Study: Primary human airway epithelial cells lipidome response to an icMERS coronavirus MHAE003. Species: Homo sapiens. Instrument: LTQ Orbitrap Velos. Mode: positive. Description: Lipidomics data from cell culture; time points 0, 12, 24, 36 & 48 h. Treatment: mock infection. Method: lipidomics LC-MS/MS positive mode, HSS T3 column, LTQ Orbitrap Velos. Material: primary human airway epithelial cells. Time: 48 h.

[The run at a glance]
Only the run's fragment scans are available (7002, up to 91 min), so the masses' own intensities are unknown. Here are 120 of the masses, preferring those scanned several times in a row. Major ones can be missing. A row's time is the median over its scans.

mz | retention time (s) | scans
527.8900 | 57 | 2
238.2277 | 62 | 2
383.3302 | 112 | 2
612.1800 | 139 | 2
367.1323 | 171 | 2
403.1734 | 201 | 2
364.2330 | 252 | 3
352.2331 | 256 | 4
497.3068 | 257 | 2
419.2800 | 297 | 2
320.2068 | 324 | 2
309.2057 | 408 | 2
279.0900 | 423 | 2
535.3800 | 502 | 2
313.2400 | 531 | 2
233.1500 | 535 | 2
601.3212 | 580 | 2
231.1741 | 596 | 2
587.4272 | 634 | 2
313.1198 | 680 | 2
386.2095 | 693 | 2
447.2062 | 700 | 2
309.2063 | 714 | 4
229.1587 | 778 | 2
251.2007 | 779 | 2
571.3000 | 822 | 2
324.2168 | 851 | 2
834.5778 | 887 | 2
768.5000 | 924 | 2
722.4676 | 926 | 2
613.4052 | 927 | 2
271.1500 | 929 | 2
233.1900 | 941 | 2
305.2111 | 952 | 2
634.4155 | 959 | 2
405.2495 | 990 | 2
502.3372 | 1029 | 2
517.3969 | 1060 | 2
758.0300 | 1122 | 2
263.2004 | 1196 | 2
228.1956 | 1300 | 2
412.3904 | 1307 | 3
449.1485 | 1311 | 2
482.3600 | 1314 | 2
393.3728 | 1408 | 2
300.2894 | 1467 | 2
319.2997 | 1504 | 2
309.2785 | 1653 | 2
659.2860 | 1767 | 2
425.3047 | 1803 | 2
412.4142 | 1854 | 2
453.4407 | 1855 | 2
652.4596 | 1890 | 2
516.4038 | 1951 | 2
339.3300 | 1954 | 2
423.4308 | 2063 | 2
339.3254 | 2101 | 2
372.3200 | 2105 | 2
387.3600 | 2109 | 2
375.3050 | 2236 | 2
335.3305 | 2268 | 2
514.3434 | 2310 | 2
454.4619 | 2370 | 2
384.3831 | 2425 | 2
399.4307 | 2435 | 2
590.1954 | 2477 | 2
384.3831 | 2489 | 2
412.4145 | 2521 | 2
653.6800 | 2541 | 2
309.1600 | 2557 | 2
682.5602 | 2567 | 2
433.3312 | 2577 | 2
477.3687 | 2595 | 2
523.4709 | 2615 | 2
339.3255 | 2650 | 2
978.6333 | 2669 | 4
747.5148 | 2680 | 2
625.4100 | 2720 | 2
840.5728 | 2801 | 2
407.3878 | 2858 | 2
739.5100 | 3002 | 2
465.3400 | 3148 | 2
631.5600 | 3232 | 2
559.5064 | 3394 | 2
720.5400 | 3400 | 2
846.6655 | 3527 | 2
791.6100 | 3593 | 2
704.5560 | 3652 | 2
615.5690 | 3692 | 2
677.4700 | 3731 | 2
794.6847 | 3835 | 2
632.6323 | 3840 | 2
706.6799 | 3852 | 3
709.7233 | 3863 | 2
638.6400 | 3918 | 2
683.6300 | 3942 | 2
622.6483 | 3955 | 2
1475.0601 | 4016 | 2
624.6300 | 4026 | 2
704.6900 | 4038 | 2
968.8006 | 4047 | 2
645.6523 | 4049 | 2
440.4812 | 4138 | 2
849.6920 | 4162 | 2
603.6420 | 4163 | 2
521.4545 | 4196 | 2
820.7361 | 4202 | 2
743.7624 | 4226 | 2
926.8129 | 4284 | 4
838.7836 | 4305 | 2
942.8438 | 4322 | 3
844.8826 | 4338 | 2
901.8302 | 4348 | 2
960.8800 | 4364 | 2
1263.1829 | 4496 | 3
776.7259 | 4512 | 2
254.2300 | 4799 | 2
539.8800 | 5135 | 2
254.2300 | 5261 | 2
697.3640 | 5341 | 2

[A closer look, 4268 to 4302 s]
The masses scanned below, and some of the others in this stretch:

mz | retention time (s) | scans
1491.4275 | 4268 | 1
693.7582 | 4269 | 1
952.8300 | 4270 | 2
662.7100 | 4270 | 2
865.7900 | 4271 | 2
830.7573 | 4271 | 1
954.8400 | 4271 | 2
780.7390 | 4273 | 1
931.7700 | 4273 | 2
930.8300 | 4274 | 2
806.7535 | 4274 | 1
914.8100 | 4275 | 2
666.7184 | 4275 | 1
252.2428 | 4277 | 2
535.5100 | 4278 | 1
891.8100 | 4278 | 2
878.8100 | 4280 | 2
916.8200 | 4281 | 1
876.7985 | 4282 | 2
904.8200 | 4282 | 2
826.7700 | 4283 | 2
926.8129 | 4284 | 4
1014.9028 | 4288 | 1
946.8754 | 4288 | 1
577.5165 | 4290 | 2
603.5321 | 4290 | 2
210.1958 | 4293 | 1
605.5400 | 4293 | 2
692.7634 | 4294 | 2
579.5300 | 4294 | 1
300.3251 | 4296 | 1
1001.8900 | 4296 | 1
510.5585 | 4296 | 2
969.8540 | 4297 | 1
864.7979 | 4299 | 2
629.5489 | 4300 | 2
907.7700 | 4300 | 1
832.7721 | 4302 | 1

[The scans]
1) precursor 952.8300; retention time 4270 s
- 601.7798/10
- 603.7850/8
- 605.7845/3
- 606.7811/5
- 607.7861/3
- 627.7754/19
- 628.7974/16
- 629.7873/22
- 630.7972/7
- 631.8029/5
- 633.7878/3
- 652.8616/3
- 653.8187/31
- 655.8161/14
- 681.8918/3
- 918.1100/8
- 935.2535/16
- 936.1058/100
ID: Best ion formula, uncertain: C61H110NO6+. Some main peaks are unassigned, so the spectrum may be mixed.

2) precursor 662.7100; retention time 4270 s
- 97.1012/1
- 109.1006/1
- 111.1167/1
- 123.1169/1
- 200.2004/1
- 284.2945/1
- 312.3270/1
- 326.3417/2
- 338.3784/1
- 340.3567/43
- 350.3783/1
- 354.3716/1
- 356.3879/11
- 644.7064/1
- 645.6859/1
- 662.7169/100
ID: Best ion formula, uncertain: C45H92NO+.
Structure candidates for C45H91NO [M+H]+, most likely first: 17% CCCCCCCCCCCCCCCCCCCCCCCNC(=O)CCCCCCCCCCCCCCCCCCCCC (in silico); 83% other
Annotated peaks: 662.7169: precursor; 356.3879: C23H50NO+; 340.3567: C22H46NO+; 326.3417: C21H44NO+

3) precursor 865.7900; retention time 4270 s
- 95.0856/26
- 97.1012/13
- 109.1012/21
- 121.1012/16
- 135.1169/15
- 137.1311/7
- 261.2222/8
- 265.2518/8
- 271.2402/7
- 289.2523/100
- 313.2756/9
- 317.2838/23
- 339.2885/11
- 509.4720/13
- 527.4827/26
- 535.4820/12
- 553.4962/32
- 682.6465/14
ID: Small ions: 135.1169 C10H15+, 121.1012 C9H13+, 109.1012 C8H13+, 97.1012 C7H13+, 95.0856 C7H11+.

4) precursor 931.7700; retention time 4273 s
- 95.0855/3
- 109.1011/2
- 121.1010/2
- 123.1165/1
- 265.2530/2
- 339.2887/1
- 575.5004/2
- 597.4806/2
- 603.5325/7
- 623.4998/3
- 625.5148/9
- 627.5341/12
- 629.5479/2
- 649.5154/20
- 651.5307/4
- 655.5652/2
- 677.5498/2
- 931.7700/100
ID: Ion C59H104NaO6+, likely [M+Na]+ of C59H104O6; structure open. Class: Glycerolipids.
Annotated peaks: 931.7700: precursor; 265.2530: C18H33O+; 123.1165: C9H15+; 121.1010: C9H13+; 109.1011: C8H13+; 95.0855: C7H11+

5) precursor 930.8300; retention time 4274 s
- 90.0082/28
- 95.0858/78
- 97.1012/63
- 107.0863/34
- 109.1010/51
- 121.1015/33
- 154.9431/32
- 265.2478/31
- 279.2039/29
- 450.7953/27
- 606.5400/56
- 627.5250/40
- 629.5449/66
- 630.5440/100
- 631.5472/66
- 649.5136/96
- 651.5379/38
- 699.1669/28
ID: Small ions: 121.1015 C9H13+, 109.1010 C8H13+, 107.0863 C8H11+, 97.1012 C7H13+, 95.0858 C7H11+.

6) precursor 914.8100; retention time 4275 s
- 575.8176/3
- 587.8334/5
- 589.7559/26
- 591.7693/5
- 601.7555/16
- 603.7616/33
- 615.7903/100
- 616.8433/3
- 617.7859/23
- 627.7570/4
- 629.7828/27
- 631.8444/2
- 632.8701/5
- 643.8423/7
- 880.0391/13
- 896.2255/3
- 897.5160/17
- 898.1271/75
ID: Best ion formula, uncertain: C58H108NO6+. A better scan would help confirm this.

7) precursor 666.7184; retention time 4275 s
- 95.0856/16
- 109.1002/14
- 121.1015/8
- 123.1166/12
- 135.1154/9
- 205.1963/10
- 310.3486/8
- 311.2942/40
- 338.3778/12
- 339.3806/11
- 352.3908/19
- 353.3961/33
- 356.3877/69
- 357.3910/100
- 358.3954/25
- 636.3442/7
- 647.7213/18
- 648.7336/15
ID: Small ions: 123.1166 C9H15+, 121.1015 C9H13+, 95.0856 C7H11+.

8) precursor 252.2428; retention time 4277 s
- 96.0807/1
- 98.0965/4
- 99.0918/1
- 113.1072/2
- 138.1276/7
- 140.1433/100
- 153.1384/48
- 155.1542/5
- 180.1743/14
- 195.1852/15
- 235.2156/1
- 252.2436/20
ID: Ion C15H30N3+, likely [M+H]+ of C15H29N3; structure open.
Annotated peaks: 252.2436: precursor; 195.1852: C12H23N2+ loss of C3H7N; 180.1743: C12H22N+ loss of C3H8N2; 155.1542: C9H19N2+ loss of C6H11N; 153.1384: C9H17N2+ loss of C6H13N; 140.1433: C9H18N+; 138.1276: C9H16N+

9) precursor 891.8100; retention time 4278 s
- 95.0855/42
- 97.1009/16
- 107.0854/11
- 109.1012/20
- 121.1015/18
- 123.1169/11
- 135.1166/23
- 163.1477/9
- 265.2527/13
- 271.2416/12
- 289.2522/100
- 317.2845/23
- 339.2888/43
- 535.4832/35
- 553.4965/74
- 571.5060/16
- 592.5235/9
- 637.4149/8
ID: Small ions: 163.1477 C12H19+, 135.1166 C10H15+, 123.1169 C9H15+, 121.1015 C9H13+, 109.1012 C8H13+, 107.0854 C8H11+, 97.1009 C7H13+, 95.0855 C7H11+.

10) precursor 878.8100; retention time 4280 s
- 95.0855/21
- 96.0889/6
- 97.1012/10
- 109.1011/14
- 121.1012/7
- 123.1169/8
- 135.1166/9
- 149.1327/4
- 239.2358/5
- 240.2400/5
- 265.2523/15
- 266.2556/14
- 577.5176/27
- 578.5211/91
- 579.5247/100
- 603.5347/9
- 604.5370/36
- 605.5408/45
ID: Small ions: 135.1166 C10H15+, 123.1169 C9H15+, 121.1012 C9H13+, 109.1011 C8H13+, 97.1012 C7H13+, 95.0855 C7H11+.

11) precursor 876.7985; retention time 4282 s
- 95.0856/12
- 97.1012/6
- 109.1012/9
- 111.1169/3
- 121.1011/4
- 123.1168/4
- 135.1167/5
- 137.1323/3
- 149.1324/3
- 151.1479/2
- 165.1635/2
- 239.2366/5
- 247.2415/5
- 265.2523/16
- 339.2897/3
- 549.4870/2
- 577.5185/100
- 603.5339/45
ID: [M+NH4]+ of TG 52:2, C55H102O6 (rule-based lipid annotation).
Annotated peaks: 603.5339: C39H71O4+; 577.5185: C37H69O4+; 265.2523: C18H33O+; 247.2415: C18H31+; 239.2366: C16H31O+; 135.1167: C10H15+; 123.1168: C9H15+; 121.1011: C9H13+; 109.1012: C8H13+; 97.1012: C7H13+; 95.0856: C7H11+

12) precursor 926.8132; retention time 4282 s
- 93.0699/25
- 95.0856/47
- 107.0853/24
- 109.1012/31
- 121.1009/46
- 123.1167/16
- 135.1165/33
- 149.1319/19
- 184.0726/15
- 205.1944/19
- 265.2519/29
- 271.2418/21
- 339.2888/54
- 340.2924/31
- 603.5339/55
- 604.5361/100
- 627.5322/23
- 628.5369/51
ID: triacylglycerol; TG 56:5; C59H104O6; [M+NH4]+.
Annotated peaks: 627.5322: C41H71O4+; 603.5339: C39H71O4+; 339.2888: C21H39O3+; 271.2418: C20H31+; 265.2519: C18H33O+; 205.1944: C15H25+; 149.1319: C11H17+; 135.1165: C10H15+; 123.1167: C9H15+; 121.1009: C9H13+; 109.1012: C8H13+; 107.0853: C8H11+; 95.0856: C7H11+; 93.0699: C7H9+

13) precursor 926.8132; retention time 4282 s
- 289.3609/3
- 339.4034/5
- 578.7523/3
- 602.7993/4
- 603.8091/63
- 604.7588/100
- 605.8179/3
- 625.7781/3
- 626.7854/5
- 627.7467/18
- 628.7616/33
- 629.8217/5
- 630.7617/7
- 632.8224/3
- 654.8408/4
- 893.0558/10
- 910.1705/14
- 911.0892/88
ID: Best ion formula, uncertain: C59H108NO6+. Some main peaks are unassigned, so the spectrum may be mixed.

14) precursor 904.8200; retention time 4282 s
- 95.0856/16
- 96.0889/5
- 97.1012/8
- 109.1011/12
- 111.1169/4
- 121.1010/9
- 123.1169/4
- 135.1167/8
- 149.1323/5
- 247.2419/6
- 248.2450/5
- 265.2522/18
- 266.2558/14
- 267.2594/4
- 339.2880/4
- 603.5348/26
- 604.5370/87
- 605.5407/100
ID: Best ion formula, uncertain: C57H108NO6+. The selected precursor is its M+2 isotope peak.

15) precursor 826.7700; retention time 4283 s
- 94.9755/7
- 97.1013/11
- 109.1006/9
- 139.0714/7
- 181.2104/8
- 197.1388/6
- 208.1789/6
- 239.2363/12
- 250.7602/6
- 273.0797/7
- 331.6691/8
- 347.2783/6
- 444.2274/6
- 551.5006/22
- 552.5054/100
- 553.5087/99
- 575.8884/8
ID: Small ions: 109.1006 C8H13+, 97.1013 C7H13+.

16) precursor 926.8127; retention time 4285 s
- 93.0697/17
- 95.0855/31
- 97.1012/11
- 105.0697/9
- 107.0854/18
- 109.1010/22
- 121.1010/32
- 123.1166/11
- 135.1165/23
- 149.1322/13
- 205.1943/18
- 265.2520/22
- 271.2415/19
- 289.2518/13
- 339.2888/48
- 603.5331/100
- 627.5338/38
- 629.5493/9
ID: Level 3: TG 56:5 | C59H104O6 | [M+NH4]+.
Annotated peaks: 629.5493: C41H73O4+; 627.5338: C41H71O4+; 603.5331: C39H71O4+; 339.2888: C21H39O3+; 289.2518: C20H33O+; 271.2415: C20H31+; 265.2520: C18H33O+; 205.1943: C15H25+; 149.1322: C11H17+; 135.1165: C10H15+; 123.1166: C9H15+; 121.1010: C9H13+; 109.1010: C8H13+; 107.0854: C8H11+; 105.0697: C8H9+; 97.1012: C7H13+; 95.0855: C7H11+; 93.0697: C7H9+

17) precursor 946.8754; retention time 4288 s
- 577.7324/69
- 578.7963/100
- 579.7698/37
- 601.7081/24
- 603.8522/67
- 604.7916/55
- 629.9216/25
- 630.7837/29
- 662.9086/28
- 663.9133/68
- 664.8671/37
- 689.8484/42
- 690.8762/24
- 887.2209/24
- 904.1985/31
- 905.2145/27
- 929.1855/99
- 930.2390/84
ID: Best ion formula, uncertain: C60H116NO6+.

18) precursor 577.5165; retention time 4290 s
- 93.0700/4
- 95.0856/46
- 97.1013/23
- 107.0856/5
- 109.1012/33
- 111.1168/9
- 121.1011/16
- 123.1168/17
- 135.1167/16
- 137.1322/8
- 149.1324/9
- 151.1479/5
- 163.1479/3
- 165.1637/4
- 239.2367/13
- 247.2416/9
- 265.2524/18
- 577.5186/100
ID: Ion formula C37H69O4+; adduct and structure open. Class: Glycerolipids.
Annotated peaks: 577.5186: precursor; 265.2524: C18H33O+; 247.2416: C18H31+; 239.2367: C16H31O+; 165.1637: C12H21+; 163.1479: C12H19+; 151.1479: C11H19+; 149.1324: C11H17+; 137.1322: C10H17+; 135.1167: C10H15+; 123.1168: C9H15+; 121.1011: C9H13+; 111.1168: C8H15+; 109.1012: C8H13+; 107.0856: C8H11+; 97.1013: C7H13+; 95.0856: C7H11+; 93.0700: C7H9+

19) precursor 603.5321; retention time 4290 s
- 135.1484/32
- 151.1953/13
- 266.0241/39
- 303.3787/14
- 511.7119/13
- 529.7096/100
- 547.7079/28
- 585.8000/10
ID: Ion formula C39H71O4+; adduct and structure open. A better scan would help confirm this.

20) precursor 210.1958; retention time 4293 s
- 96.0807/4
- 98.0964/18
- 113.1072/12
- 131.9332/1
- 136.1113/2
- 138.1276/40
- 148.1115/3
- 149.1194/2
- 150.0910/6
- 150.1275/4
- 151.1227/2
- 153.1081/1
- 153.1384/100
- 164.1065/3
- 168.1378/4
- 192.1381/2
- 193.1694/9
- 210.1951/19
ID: Ion C12H24N3+, likely [M+H]+ of C12H23N3; structure open.
Annotated peaks: 210.1951: precursor; 193.1694: C12H21N2+ loss of NH3; 153.1384: C9H17N2+ loss of C3H7N; 150.1275: C10H16N+ loss of C2H8N2; 138.1276: C9H16N+ loss of C3H8N2; 113.1072: C6H13N2+ loss of C6H11N; 98.0964: C6H12N+; 96.0807: C6H10N+

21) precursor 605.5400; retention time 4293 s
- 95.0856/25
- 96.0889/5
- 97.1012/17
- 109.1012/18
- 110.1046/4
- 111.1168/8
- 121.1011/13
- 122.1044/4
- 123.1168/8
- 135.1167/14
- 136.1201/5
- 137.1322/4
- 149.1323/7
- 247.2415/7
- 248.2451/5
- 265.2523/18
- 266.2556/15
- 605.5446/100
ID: Best ion formula, uncertain: C39H71O4+.

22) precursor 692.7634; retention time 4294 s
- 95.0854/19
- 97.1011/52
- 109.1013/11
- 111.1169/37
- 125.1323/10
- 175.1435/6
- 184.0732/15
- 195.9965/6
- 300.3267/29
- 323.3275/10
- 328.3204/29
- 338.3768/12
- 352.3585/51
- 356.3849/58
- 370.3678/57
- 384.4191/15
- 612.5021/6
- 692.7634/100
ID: Small ions: 125.1323 C9H17+, 111.1169 C8H15+, 109.1013 C8H13+, 97.1011 C7H13+, 95.0854 C7H11+.

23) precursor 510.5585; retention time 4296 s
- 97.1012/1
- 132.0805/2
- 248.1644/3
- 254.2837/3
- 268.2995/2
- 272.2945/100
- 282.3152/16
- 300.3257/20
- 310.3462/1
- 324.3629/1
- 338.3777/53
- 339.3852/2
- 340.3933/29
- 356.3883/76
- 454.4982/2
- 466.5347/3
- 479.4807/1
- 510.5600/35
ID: Ion C34H72NO+, likely [M]+ of C34H72NO; structure open.
Structure candidates for C34H72NO [M]+, most likely first: 14% CCCCCCCCCCCCCCCCC[N+](CCO)(CCCC)CCCCCCCCCCC (in silico); 86% other
Annotated peaks: 510.5600: precursor; 356.3883: C23H50NO+; 340.3933: C23H50N+; 338.3777: C23H48N+; 300.3257: C19H42NO+; 282.3152: C19H40N+; 272.2945: C17H38NO+

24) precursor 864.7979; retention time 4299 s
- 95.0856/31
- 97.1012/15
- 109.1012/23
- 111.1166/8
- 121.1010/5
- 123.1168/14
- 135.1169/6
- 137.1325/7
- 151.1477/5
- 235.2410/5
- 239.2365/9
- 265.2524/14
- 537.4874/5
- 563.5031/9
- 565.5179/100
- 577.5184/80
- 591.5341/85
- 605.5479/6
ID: [M+NH4]+ of TG 51:1, C54H102O6 (rule-based lipid annotation).
Annotated peaks: 605.5479: C39H73O4+; 591.5341: C38H71O4+; 577.5184: C37H69O4+; 565.5179: C36H69O4+; 563.5031: C36H67O4+; 537.4874: C34H65O4+; 265.2524: C18H33O+; 239.2365: C16H31O+; 235.2410: C17H31+; 151.1477: C11H19+; 137.1325: C10H17+; 135.1169: C10H15+; 123.1168: C9H15+; 121.1010: C9H13+; 111.1166: C8H15+; 109.1012: C8H13+; 97.1012: C7H13+; 95.0856: C7H11+

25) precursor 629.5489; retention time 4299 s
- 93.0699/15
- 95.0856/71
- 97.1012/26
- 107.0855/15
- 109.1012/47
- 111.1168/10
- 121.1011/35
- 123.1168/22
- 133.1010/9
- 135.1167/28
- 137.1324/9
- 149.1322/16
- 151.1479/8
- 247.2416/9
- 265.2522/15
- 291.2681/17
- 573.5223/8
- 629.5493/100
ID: Best ion formula, uncertain: C41H73O4+.
Annotated peaks: 629.5493: precursor; 573.5223: C38H69O3+ loss of C3H4O; 291.2681: C20H35O+; 265.2522: C18H33O+; 247.2416: C18H31+; 151.1479: C11H19+; 149.1322: C11H17+; 137.1324: C10H17+; 135.1167: C10H15+; 133.1010: C10H13+; 123.1168: C9H15+; 121.1011: C9H13+; 111.1168: C8H15+; 109.1012: C8H13+; 107.0855: C8H11+; 97.1012: C7H13+; 95.0856: C7H11+; 93.0699: C7H9+

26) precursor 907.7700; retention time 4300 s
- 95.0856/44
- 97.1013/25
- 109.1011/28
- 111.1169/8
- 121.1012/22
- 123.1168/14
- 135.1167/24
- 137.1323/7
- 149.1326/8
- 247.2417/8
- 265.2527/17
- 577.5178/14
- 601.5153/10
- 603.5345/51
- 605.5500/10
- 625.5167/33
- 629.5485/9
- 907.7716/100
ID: Best ion formula, uncertain: C57H104NaO6+.
Annotated peaks: 907.7716: precursor; 265.2527: C18H33O+; 247.2417: C18H31+; 149.1326: C11H17+; 137.1323: C10H17+; 135.1167: C10H15+; 123.1168: C9H15+; 121.1012: C9H13+; 111.1169: C8H15+; 109.1011: C8H13+; 97.1013: C7H13+; 95.0856: C7H11+

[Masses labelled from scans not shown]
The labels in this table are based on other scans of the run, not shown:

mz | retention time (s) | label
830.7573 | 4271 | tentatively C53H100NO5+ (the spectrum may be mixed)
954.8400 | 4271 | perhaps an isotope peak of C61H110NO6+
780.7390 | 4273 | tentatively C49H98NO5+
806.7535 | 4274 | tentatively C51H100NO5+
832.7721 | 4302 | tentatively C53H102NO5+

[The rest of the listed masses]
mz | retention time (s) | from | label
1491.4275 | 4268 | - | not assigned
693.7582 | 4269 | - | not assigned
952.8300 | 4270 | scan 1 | tentatively C61H110NO6+ (the spectrum may be mixed)
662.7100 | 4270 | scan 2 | tentatively C45H92NO+
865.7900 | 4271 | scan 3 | not assigned
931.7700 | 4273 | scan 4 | probably C59H104O6 [M+Na]+
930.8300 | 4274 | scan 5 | not assigned
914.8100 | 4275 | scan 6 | tentatively C58H108NO6+
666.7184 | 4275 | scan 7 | not assigned
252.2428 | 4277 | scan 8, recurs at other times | probably C15H29N3 [M+H]+ (perhaps background, or a peak's tail)
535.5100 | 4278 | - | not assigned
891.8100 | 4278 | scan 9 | not assigned
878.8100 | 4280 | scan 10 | not assigned
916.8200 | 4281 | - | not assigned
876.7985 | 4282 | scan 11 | TG 52:2, C55H102O6 [M+NH4]+
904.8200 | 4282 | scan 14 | perhaps an isotope peak of C57H108NO6+
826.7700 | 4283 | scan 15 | not assigned
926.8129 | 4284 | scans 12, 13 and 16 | TG 56:5, C59H104O6 [M+NH4]+
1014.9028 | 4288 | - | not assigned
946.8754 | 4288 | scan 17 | tentatively C60H116NO6+
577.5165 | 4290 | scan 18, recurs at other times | C37H69O4+ (perhaps background, or a peak's tail)
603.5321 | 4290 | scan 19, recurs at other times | probably C39H71O4+ (perhaps background, or a peak's tail)
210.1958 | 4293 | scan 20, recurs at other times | probably C12H23N3 [M+H]+ (perhaps background, or a peak's tail)
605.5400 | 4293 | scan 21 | perhaps an isotope peak of C39H71O4+
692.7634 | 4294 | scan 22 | not assigned
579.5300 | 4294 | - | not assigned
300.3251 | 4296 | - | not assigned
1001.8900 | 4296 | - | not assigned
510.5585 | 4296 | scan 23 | probably C34H72NO [M]+
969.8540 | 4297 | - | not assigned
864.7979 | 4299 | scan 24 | TG 51:1, C54H102O6 [M+NH4]+
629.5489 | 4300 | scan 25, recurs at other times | tentatively C41H73O4+ (perhaps background, or a peak's tail)
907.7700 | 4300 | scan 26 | tentatively C57H104NaO6+